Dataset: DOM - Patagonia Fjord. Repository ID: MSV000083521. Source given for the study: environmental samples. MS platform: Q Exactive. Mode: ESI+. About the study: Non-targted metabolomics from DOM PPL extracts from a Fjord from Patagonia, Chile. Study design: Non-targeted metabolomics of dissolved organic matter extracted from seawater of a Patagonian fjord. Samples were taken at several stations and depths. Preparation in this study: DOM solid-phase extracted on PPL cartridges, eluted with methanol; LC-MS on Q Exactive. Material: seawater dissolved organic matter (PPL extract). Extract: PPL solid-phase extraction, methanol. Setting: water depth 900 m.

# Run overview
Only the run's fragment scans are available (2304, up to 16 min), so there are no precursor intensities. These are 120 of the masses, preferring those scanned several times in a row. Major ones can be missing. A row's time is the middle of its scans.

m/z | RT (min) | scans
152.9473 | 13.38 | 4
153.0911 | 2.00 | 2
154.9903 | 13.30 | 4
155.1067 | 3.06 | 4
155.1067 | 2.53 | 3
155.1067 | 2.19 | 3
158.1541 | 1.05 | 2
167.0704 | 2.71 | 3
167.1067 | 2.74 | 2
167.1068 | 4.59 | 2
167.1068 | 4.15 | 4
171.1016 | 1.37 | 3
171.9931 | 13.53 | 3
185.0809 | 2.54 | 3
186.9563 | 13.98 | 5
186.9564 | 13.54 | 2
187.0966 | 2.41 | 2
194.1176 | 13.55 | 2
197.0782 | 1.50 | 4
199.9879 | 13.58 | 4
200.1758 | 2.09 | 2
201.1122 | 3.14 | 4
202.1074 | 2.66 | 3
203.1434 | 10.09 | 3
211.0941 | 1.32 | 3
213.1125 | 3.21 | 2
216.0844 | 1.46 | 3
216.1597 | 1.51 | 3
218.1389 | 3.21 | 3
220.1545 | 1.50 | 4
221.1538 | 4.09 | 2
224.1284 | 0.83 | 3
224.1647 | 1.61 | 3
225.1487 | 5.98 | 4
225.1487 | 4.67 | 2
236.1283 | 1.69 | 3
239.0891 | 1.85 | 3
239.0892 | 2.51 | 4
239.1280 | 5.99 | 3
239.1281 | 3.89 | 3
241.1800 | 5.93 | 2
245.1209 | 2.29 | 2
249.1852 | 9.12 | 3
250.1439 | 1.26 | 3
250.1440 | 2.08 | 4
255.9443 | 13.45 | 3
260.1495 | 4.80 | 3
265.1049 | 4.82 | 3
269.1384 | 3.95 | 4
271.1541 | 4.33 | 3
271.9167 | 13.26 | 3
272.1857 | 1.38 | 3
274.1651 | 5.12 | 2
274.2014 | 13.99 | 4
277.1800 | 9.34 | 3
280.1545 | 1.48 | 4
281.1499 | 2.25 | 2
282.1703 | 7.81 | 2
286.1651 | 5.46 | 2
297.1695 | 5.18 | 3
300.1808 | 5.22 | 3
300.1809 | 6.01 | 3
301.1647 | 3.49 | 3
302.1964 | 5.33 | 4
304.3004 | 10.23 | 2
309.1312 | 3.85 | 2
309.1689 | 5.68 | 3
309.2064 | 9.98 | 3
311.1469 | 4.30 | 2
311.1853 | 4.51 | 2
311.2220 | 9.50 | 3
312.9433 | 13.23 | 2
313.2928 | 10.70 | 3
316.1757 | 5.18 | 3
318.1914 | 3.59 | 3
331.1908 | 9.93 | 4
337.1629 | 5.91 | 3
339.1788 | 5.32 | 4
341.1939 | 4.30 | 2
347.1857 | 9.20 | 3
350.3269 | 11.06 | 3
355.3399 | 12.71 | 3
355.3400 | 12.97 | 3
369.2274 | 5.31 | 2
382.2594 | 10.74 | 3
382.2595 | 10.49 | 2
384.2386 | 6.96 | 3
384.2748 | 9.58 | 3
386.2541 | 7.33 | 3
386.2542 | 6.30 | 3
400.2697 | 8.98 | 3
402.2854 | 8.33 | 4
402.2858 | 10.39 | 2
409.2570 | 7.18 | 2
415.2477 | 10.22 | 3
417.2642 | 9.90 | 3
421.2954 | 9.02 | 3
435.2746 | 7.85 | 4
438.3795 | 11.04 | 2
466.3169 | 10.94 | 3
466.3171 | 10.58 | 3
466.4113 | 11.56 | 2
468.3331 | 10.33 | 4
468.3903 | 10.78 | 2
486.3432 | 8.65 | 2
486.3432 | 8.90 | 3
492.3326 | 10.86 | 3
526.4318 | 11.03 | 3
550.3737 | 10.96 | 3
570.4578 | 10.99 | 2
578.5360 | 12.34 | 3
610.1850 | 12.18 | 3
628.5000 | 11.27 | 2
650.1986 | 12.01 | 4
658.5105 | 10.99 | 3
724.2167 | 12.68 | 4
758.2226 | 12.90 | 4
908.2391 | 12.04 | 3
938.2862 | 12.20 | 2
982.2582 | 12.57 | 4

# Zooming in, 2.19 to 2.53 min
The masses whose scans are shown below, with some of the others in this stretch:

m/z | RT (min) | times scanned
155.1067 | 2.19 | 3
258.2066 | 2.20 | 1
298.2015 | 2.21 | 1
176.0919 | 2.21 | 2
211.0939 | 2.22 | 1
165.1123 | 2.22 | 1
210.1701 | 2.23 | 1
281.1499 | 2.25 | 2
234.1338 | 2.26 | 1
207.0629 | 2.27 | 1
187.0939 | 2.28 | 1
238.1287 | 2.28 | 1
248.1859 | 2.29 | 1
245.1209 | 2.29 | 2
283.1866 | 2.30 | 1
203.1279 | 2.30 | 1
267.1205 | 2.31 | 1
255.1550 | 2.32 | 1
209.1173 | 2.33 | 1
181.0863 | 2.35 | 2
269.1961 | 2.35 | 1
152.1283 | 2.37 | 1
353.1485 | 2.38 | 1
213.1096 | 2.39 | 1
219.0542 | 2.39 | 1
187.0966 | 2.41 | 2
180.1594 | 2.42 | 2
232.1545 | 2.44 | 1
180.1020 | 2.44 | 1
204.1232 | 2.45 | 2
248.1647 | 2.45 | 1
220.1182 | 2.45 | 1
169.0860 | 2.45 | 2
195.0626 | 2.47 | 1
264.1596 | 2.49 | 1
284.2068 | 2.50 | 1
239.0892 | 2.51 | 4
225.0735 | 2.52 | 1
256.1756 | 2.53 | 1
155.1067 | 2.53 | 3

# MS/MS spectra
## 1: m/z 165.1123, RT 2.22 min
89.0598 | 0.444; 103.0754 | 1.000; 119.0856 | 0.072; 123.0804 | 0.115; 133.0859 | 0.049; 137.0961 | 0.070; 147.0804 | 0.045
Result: Likely Triethylene glycol monomethyl ether, COCCOCCOCCO (C7H16O4, [M+H]+).
Peaks: 89.0598 C4H9O2+ loss of C3H8O2; 103.0754 C5H11O2+ from *CCOCCOC
Possible structures for C7H16O4 [M+H]+ (probability): Triethylene glycol monomethyl ether, COCCOCCOCCO, p=0.73; none of these, p=0.27

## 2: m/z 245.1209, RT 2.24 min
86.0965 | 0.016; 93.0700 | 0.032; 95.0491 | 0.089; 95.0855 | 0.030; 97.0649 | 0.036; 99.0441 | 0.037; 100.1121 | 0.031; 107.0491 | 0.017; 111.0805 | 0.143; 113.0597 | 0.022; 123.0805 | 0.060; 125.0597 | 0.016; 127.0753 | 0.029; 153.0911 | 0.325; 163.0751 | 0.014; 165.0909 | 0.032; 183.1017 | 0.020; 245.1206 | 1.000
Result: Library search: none. Candidate ion formulas, none certain: C12H21O3S+, score 0.76. Under C12H21O3S+: assigned product ions: 183.1017 C10H15O3+, 165.0909 C10H13O2+, 163.0751 C10H11O2+, 153.0911 C9H13O2+, 127.0753 C7H11O2+, 125.0597 C7H9O2+, 113.0597 C6H9O2+, 111.0805 C7H11O+, 107.0491 C7H7O+, 99.0441 C5H7O2+, 97.0649 C6H9O+, 95.0855 C7H11+, 95.0491 C6H7O+, 93.0700 C7H9+.

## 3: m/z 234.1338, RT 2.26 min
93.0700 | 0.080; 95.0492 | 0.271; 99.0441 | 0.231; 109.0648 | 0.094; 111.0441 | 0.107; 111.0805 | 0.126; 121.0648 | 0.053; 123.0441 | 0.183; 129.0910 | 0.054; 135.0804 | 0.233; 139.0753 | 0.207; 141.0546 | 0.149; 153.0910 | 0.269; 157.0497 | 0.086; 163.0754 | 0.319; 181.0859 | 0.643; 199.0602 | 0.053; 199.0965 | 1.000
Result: Ion formula C10H20NO5+; adduct and structure open.
Peaks: 93.0700 C7H9+; 95.0492 C6H7O+; 99.0441 C5H7O2+; 109.0648 C7H9O+; 111.0441 C6H7O2+; 111.0805 C7H11O+; 123.0441 C7H7O2+; 129.0910 C7H13O2+; 139.0753 C8H11O2+; 141.0546 C7H9O3+; 153.0910 C9H13O2+; 157.0497 C7H9O4+; 163.0754 C10H11O2+; 181.0859 C10H13O3+ loss of 2 H2O + NH3; 199.0965 C10H15O4+ loss of H2O + NH3

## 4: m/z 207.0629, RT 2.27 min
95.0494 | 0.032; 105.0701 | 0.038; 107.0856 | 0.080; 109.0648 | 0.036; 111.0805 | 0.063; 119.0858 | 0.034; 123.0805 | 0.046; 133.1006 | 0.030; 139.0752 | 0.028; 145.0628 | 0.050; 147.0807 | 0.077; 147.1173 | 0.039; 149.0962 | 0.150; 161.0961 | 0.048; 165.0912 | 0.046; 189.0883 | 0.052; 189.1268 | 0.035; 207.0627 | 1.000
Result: Ion formula C9H12NaO4+; adduct and structure open. This ion alone may not settle the call.

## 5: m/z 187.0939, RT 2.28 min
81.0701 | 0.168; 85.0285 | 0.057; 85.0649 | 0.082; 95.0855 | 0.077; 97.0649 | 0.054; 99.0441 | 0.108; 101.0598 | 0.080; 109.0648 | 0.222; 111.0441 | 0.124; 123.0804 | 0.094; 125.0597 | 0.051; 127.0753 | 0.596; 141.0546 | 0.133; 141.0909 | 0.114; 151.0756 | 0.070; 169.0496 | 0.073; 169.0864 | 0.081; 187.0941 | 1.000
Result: Elutes with scan 1, and together they fit one molecule, C7H16O4, as [M+H]+ there and [M+Na]+ here. That would make the ion C7H16NaO4+.
Peaks: 81.0701 C6H9+; 85.0285 C4H5O2+; 85.0649 C5H9O+; 95.0855 C7H11+; 97.0649 C6H9O+; 99.0441 C5H7O2+; 101.0598 C5H9O2+; 109.0648 C7H9O+; 127.0753 C7H11O2+; 187.0941 C7H16NaO4+ precursor

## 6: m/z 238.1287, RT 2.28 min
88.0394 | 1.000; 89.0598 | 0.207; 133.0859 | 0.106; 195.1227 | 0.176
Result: Ion formula C9H20NO6+; adduct and structure open. Likely class: Carboxylic acids and derivatives.
Peaks: 88.0394 C3H6NO2+; 89.0598 C4H9O2+; 195.1227 C8H19O5+ loss of HNCO

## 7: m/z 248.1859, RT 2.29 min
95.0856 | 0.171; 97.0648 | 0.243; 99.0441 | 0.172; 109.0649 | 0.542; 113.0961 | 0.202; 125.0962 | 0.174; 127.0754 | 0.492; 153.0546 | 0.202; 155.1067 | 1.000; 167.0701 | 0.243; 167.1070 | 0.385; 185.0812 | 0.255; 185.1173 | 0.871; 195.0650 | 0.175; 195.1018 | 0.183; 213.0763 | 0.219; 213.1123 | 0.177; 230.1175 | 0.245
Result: C12H26NO4+; most likely C12H22O4 as [M+NH4]+. No structure assigned.
Peaks: 95.0856 C7H11+; 97.0648 C6H9O+; 99.0441 C5H7O2+; 109.0649 C7H9O+; 113.0961 C7H13O+; 127.0754 C7H11O2+; 155.1067 C9H15O2+; 167.1070 C10H15O2+; 185.1173 C10H17O3+

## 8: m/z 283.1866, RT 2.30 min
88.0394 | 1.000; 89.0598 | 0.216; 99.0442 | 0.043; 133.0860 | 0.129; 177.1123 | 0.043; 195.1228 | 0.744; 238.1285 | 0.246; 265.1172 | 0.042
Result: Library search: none. Candidate ion formulas, none certain: C11H27N2O6+, score 0.37. Mass differences fit C2H7N to 238.1285. Fragments with one fitting formula: 89.0598 C4H9O2+.

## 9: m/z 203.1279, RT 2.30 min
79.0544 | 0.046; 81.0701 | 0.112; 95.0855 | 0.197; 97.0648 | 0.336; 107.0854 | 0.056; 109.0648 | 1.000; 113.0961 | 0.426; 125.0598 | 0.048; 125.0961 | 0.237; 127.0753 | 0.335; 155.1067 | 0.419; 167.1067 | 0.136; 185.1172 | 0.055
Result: Ion formula C10H19O4+; adduct and structure open.
Peaks: 79.0544 C6H7+; 81.0701 C6H9+; 95.0855 C7H11+; 97.0648 C6H9O+; 107.0854 C8H11+; 109.0648 C7H9O+; 113.0961 C7H13O+ loss of C3H6O3; 125.0598 C7H9O2+; 127.0753 C7H11O2+ loss of C3H8O2; 155.1067 C9H15O2+ loss of CH4O2; 167.1067 C10H15O2+ loss of 2 H2O; 185.1172 C10H17O3+ loss of H2O

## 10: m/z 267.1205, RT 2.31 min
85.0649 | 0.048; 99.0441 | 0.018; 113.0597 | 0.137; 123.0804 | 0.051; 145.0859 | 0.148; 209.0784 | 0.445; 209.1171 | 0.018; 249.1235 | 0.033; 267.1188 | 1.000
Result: Best ion formula, uncertain: C12H20NaO5+.
Peaks: 85.0649 C5H9O+; 99.0441 C5H7O2+; 113.0597 C6H9O2+; 209.0784 C9H14NaO4+ loss of C3H6O; 209.1171 C12H17O3+; 267.1188 C12H20NaO5+ precursor

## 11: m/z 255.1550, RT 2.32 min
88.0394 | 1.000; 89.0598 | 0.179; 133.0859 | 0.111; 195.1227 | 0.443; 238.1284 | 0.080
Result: Ion formula C9H23N2O6+; adduct and structure open.
Peaks: 88.0394 C3H6NO2+; 89.0598 C4H9O2+; 195.1227 C8H19O5+ loss of CH4N2O; 238.1284 C9H20NO6+ loss of NH3

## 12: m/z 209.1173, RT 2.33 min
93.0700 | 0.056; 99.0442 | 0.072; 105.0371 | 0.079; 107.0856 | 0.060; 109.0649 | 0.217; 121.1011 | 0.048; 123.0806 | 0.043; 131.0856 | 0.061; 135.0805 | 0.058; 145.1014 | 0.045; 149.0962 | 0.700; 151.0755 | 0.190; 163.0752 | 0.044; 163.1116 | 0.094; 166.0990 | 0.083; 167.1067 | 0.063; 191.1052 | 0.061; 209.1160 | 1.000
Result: Ion formula C12H17O3+; adduct and structure open.
Peaks: 93.0700 C7H9+; 99.0442 C5H7O2+; 107.0856 C8H11+; 109.0649 C7H9O+; 131.0856 C10H11+ loss of C2H6O3; 151.0755 C9H11O2+ loss of C3H6O; 163.0752 C10H11O2+ loss of C2H6O; 163.1116 C11H15O+ loss of CH2O2; 166.0990 C10H14O2+•; 167.1067 C10H15O2+ loss of C2H2O; 209.1160 C12H17O3+ precursor

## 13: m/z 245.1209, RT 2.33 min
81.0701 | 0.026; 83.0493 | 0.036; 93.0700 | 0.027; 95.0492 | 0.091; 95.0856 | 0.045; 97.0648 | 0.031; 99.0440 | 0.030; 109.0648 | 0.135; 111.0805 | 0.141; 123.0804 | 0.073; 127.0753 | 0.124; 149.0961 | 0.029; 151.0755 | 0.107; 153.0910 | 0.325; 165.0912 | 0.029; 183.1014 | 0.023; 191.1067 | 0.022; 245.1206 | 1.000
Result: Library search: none. Candidate ion formulas, none certain: C12H21O3S+, score 0.88. Under C12H21O3S+: peaks explained: 191.1067 C12H15O2+, 183.1014 C10H15O3+, 165.0912 C10H13O2+, 153.0910 C9H13O2+, 151.0755 C9H11O2+, 127.0753 C7H11O2+, 111.0805 C7H11O+, 109.0648 C7H9O+, 99.0440 C5H7O2+, 97.0648 C6H9O+, 95.0856 C7H11+, 95.0492 C6H7O+, 93.0700 C7H9+, 83.0493 C5H7O+, 81.0701 C6H9+.

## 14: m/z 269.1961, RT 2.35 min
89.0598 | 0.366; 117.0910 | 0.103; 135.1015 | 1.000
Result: Ion formula C12H29O6+; adduct and structure open.
Peaks: 89.0598 C4H9O2+; 117.0910 C6H13O2+; 135.1015 C6H15O3+

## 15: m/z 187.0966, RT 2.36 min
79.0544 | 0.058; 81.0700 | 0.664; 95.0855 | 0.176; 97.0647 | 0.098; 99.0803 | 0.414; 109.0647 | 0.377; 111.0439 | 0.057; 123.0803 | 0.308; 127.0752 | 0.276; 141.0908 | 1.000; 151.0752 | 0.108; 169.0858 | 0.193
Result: Ion formula C9H15O4+; adduct and structure open.
Peaks: 79.0544 C6H7+; 81.0700 C6H9+; 95.0855 C7H11+ loss of C2H4O4; 97.0647 C6H9O+ loss of C3H6O3; 99.0803 C6H11O+ loss of C3H4O3; 109.0647 C7H9O+ loss of C2H6O3; 111.0439 C6H7O2+ loss of C3H8O2; 127.0752 C7H11O2+ loss of C2H4O2; 141.0908 C8H13O2+ loss of CH2O2; 151.0752 C9H11O2+ loss of 2 H2O; 169.0858 C9H13O3+ loss of H2O

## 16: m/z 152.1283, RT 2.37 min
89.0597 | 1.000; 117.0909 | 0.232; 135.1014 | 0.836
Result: Likely 2-(2-Ethoxyethoxy)ethanol, CCOCCOCCO (C6H14O3, [M+NH4]+).
Peaks: 89.0597 C4H9O2+; 117.0909 C6H13O2+ loss of H2O + NH3; 135.1014 C6H15O3+ loss of NH3
Possible structures for C6H14O3 [M+NH4]+ (probability): 2-(2-Ethoxyethoxy)ethanol, CCOCCOCCO, p=0.77; none of these, p=0.23

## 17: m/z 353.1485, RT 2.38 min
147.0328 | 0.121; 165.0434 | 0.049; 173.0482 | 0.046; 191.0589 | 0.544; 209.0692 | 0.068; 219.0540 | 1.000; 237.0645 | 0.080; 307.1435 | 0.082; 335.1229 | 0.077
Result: Likely calcium adduct ion: CaC13H29O8+.

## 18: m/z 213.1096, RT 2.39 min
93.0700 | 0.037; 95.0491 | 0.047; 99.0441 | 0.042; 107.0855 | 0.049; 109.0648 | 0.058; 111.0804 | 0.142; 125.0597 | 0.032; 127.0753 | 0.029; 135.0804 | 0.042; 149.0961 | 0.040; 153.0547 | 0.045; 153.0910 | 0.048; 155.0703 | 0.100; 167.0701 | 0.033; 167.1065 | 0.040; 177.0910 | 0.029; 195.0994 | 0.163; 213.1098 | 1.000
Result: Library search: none. Candidate ion formulas, none certain: C9H18NaO4+, score 0.14. Mass differences fit H2O to 195.0994. Fragments with one fitting formula: 155.0703 C8H11O3+, 153.0547 C8H9O3+.

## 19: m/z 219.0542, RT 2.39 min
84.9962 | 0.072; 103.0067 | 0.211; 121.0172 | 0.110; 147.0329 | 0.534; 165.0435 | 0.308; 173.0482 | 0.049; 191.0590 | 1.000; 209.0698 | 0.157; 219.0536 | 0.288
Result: Likely calcium adduct ion: CaC7H15O5+.

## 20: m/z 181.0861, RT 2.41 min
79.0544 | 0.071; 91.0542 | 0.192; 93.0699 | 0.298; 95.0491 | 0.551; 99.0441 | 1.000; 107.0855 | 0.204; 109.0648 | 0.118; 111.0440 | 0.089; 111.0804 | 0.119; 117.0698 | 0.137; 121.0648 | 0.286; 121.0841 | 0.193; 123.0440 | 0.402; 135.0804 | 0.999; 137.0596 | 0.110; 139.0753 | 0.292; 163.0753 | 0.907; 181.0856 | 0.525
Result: Ion formula C10H13O3+; adduct and structure open.
Peaks: 79.0544 C6H7+; 91.0542 C7H7+ loss of C3H6O3; 93.0699 C7H9+ loss of C3H4O3; 95.0491 C6H7O+ loss of C4H6O2; 99.0441 C5H7O2+ loss of C5H6O; 107.0855 C8H11+ loss of C2H2O3; 109.0648 C7H9O+ loss of C3H4O2; 111.0440 C6H7O2+ loss of C4H6O; 111.0804 C7H11O+ loss of C3H2O2; 117.0698 C9H9+ loss of CH2O2 + H2O; 123.0440 C7H7O2+ loss of C3H6O; 137.0596 C8H9O2+ loss of C2H4O; 139.0753 C8H11O2+ loss of C2H2O; 163.0753 C10H11O2+ loss of H2O; 181.0856 C10H13O3+ precursor

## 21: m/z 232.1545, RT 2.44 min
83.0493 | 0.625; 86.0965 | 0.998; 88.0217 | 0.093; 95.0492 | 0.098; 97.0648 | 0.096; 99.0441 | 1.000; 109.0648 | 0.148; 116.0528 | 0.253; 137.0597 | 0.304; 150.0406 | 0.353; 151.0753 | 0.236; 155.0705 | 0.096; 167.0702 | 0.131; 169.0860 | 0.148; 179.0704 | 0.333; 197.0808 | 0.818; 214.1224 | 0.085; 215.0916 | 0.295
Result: Best ion formula, uncertain: C11H22NO4+.
Peaks: 83.0493 C5H7O+; 86.0965 C5H12N+; 95.0492 C6H7O+; 97.0648 C6H9O+; 99.0441 C5H7O2+; 109.0648 C7H9O+; 137.0597 C8H9O2+; 151.0753 C9H11O2+; 155.0705 C8H11O3+; 169.0860 C9H13O3+

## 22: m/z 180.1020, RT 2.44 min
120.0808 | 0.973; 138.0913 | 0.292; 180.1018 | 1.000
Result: Ion formula C10H14NO2+; adduct and structure open.
Peaks: 120.0808 C8H10N+ loss of C2H4O2; 138.0913 C8H12NO+ loss of C2H2O; 180.1018 C10H14NO2+ precursor

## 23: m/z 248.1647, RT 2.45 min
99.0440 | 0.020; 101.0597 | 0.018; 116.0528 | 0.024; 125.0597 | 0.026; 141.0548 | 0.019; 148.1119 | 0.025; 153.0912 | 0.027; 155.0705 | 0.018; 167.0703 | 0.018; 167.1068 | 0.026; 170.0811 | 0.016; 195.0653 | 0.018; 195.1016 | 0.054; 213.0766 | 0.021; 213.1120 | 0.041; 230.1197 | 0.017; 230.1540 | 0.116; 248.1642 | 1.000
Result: Ion formula C15H22NO2+; adduct and structure open.
Peaks: 99.0440 C5H7O2+; 101.0597 C5H9O2+; 125.0597 C7H9O2+; 148.1119 C10H14N+; 153.0912 C9H13O2+ loss of C6H9N; 167.1068 C10H15O2+ loss of C5H7N; 230.1540 C15H20NO+ loss of H2O; 248.1642 C15H22NO2+ precursor

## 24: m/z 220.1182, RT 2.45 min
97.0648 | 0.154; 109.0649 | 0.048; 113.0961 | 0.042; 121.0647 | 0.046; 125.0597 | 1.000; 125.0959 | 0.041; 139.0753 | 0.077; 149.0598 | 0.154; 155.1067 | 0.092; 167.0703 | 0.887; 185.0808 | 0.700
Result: C9H18NO5+; most likely C9H14O5 as [M+NH4]+. No structure assigned.
Peaks: 97.0648 C6H9O+; 109.0649 C7H9O+; 113.0961 C7H13O+; 125.0597 C7H9O2+; 139.0753 C8H11O2+; 149.0598 C9H9O2+; 167.0703 C9H11O3+ loss of 2 H2O + NH3; 185.0808 C9H13O4+ loss of H2O + NH3

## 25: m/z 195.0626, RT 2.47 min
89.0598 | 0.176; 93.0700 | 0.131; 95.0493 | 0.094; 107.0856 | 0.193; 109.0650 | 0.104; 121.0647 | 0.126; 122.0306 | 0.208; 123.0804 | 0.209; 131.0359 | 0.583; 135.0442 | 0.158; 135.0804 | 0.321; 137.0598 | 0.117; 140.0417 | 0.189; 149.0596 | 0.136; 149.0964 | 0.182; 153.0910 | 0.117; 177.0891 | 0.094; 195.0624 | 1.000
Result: Best ion formula, uncertain: C8H12NaO4+. The call may need more than this one scan.

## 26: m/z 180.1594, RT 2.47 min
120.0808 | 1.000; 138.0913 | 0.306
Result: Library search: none. No confident formula.

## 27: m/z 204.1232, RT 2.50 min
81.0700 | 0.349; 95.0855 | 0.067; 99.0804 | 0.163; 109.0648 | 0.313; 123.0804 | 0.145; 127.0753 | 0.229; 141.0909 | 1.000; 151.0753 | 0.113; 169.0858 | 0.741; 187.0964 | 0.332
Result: C9H18NO4+; most likely C9H14O4 as [M+NH4]+. No structure assigned.
Peaks: 81.0700 C6H9+; 95.0855 C7H11+; 99.0804 C6H11O+; 109.0648 C7H9O+; 127.0753 C7H11O2+ loss of C2H7NO2; 141.0909 C8H13O2+ loss of CH5NO2; 151.0753 C9H11O2+ loss of 2 H2O + NH3; 169.0858 C9H13O3+ loss of H2O + NH3; 187.0964 C9H15O4+ loss of NH3

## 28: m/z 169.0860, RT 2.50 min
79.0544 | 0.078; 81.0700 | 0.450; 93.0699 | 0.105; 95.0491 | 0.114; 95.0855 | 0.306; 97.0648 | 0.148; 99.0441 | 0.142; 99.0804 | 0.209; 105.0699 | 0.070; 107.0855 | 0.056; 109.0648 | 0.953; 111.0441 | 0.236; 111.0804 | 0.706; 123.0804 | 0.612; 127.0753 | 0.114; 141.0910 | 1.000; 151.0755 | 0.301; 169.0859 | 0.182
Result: Ion formula C9H13O3+; adduct and structure open.
Peaks: 79.0544 C6H7+ loss of C3H6O3; 81.0700 C6H9+ loss of C3H4O3; 93.0699 C7H9+ loss of C2H4O3; 95.0491 C6H7O+ loss of C3H6O2; 95.0855 C7H11+ loss of C2H2O3; 97.0648 C6H9O+ loss of C3H4O2; 99.0441 C5H7O2+ loss of C4H6O; 99.0804 C6H11O+ loss of C3H2O2; 105.0699 C8H9+ loss of CH2O2 + H2O; 107.0855 C8H11+ loss of CH2O3; 109.0648 C7H9O+ loss of C2H4O2; 111.0441 C6H7O2+ loss of C3H6O; 111.0804 C7H11O+ loss of C2H2O2; 127.0753 C7H11O2+ loss of C2H2O; 141.0910 C8H13O2+ loss of CO; 151.0755 C9H11O2+ loss of H2O; 169.0859 C9H13O3+ precursor

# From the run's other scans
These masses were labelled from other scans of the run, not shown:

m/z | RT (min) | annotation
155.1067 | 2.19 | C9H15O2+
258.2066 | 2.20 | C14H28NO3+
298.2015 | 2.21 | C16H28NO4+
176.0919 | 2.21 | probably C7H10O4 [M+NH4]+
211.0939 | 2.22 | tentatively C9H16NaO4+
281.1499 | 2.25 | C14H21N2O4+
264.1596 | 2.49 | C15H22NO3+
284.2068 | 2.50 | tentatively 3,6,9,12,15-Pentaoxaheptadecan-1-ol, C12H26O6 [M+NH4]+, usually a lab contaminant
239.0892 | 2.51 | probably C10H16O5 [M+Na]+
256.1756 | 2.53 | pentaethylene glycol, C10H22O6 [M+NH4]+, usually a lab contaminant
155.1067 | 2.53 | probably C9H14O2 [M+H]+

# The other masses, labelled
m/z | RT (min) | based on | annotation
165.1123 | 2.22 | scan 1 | likely Triethylene glycol monomethyl ether, C7H16O4 [M+H]+, usually a lab contaminant
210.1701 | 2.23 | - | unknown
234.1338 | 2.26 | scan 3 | C10H20NO5+
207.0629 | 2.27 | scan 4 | probably C9H12NaO4+
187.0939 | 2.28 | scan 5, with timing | probably [M+Na]+ of the molecule that gives 165.1123 (likely Triethylene glycol monomethyl ether), usually a lab contaminant
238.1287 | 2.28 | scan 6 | C9H20NO6+
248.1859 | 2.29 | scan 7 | probably C12H22O4 [M+NH4]+
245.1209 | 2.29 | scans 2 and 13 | unknown
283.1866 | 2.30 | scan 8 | unknown
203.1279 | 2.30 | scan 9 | C10H19O4+
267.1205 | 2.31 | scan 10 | tentatively C12H20NaO5+
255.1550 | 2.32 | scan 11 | C9H23N2O6+
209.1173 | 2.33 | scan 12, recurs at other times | C12H17O3+ (perhaps background, or a peak's tail)
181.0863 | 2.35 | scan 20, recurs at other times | C10H13O3+ (perhaps background, or a peak's tail)
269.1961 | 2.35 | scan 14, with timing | probably [2M+H]+ of the molecule that gives 152.1283 (likely 2-(2-Ethoxyethoxy)ethanol), usually a lab contaminant
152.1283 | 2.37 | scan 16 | likely 2-(2-Ethoxyethoxy)ethanol, C6H14O3 [M+NH4]+, usually a lab contaminant
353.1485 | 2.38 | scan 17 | probably a calcium adduct ion
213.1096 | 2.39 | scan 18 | unknown
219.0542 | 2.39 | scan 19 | probably a calcium adduct ion
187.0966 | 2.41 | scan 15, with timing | probably [M+H]+ of the molecule that gives 204.1232 (C9H14O4)
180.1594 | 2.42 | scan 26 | unknown
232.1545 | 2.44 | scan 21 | tentatively C11H22NO4+
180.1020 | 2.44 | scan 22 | C10H14NO2+
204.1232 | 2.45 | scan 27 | probably C9H14O4 [M+NH4]+
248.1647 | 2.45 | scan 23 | C15H22NO2+
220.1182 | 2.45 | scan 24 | probably C9H14O5 [M+NH4]+
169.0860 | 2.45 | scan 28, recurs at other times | C9H13O3+ (perhaps background, or a peak's tail)
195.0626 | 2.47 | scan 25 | tentatively C8H12NaO4+
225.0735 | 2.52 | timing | probably [M+Na]+ of the molecule that gives 220.1182 (C9H14O5)

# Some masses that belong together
- At 2.22 min, 2 masses probably come from one molecule, likely Triethylene glycol monomethyl ether (C7H16O4), usually a lab contaminant: 165.1123 [M+H]+ and 187.0939 [M+Na]+.
- At 2.37 min, 2 masses probably come from one molecule, likely 2-(2-Ethoxyethoxy)ethanol (C6H14O3), usually a lab contaminant: 152.1283 [M+NH4]+ and 269.1961 [2M+H]+.
- At 2.45 min, 2 masses probably come from one molecule, C9H14O4: 204.1232 [M+NH4]+ and 187.0966 [M+H]+.
- At 2.45 min, 2 masses probably come from one molecule, C9H14O5: 220.1182 [M+NH4]+ and 225.0735 [M+Na]+.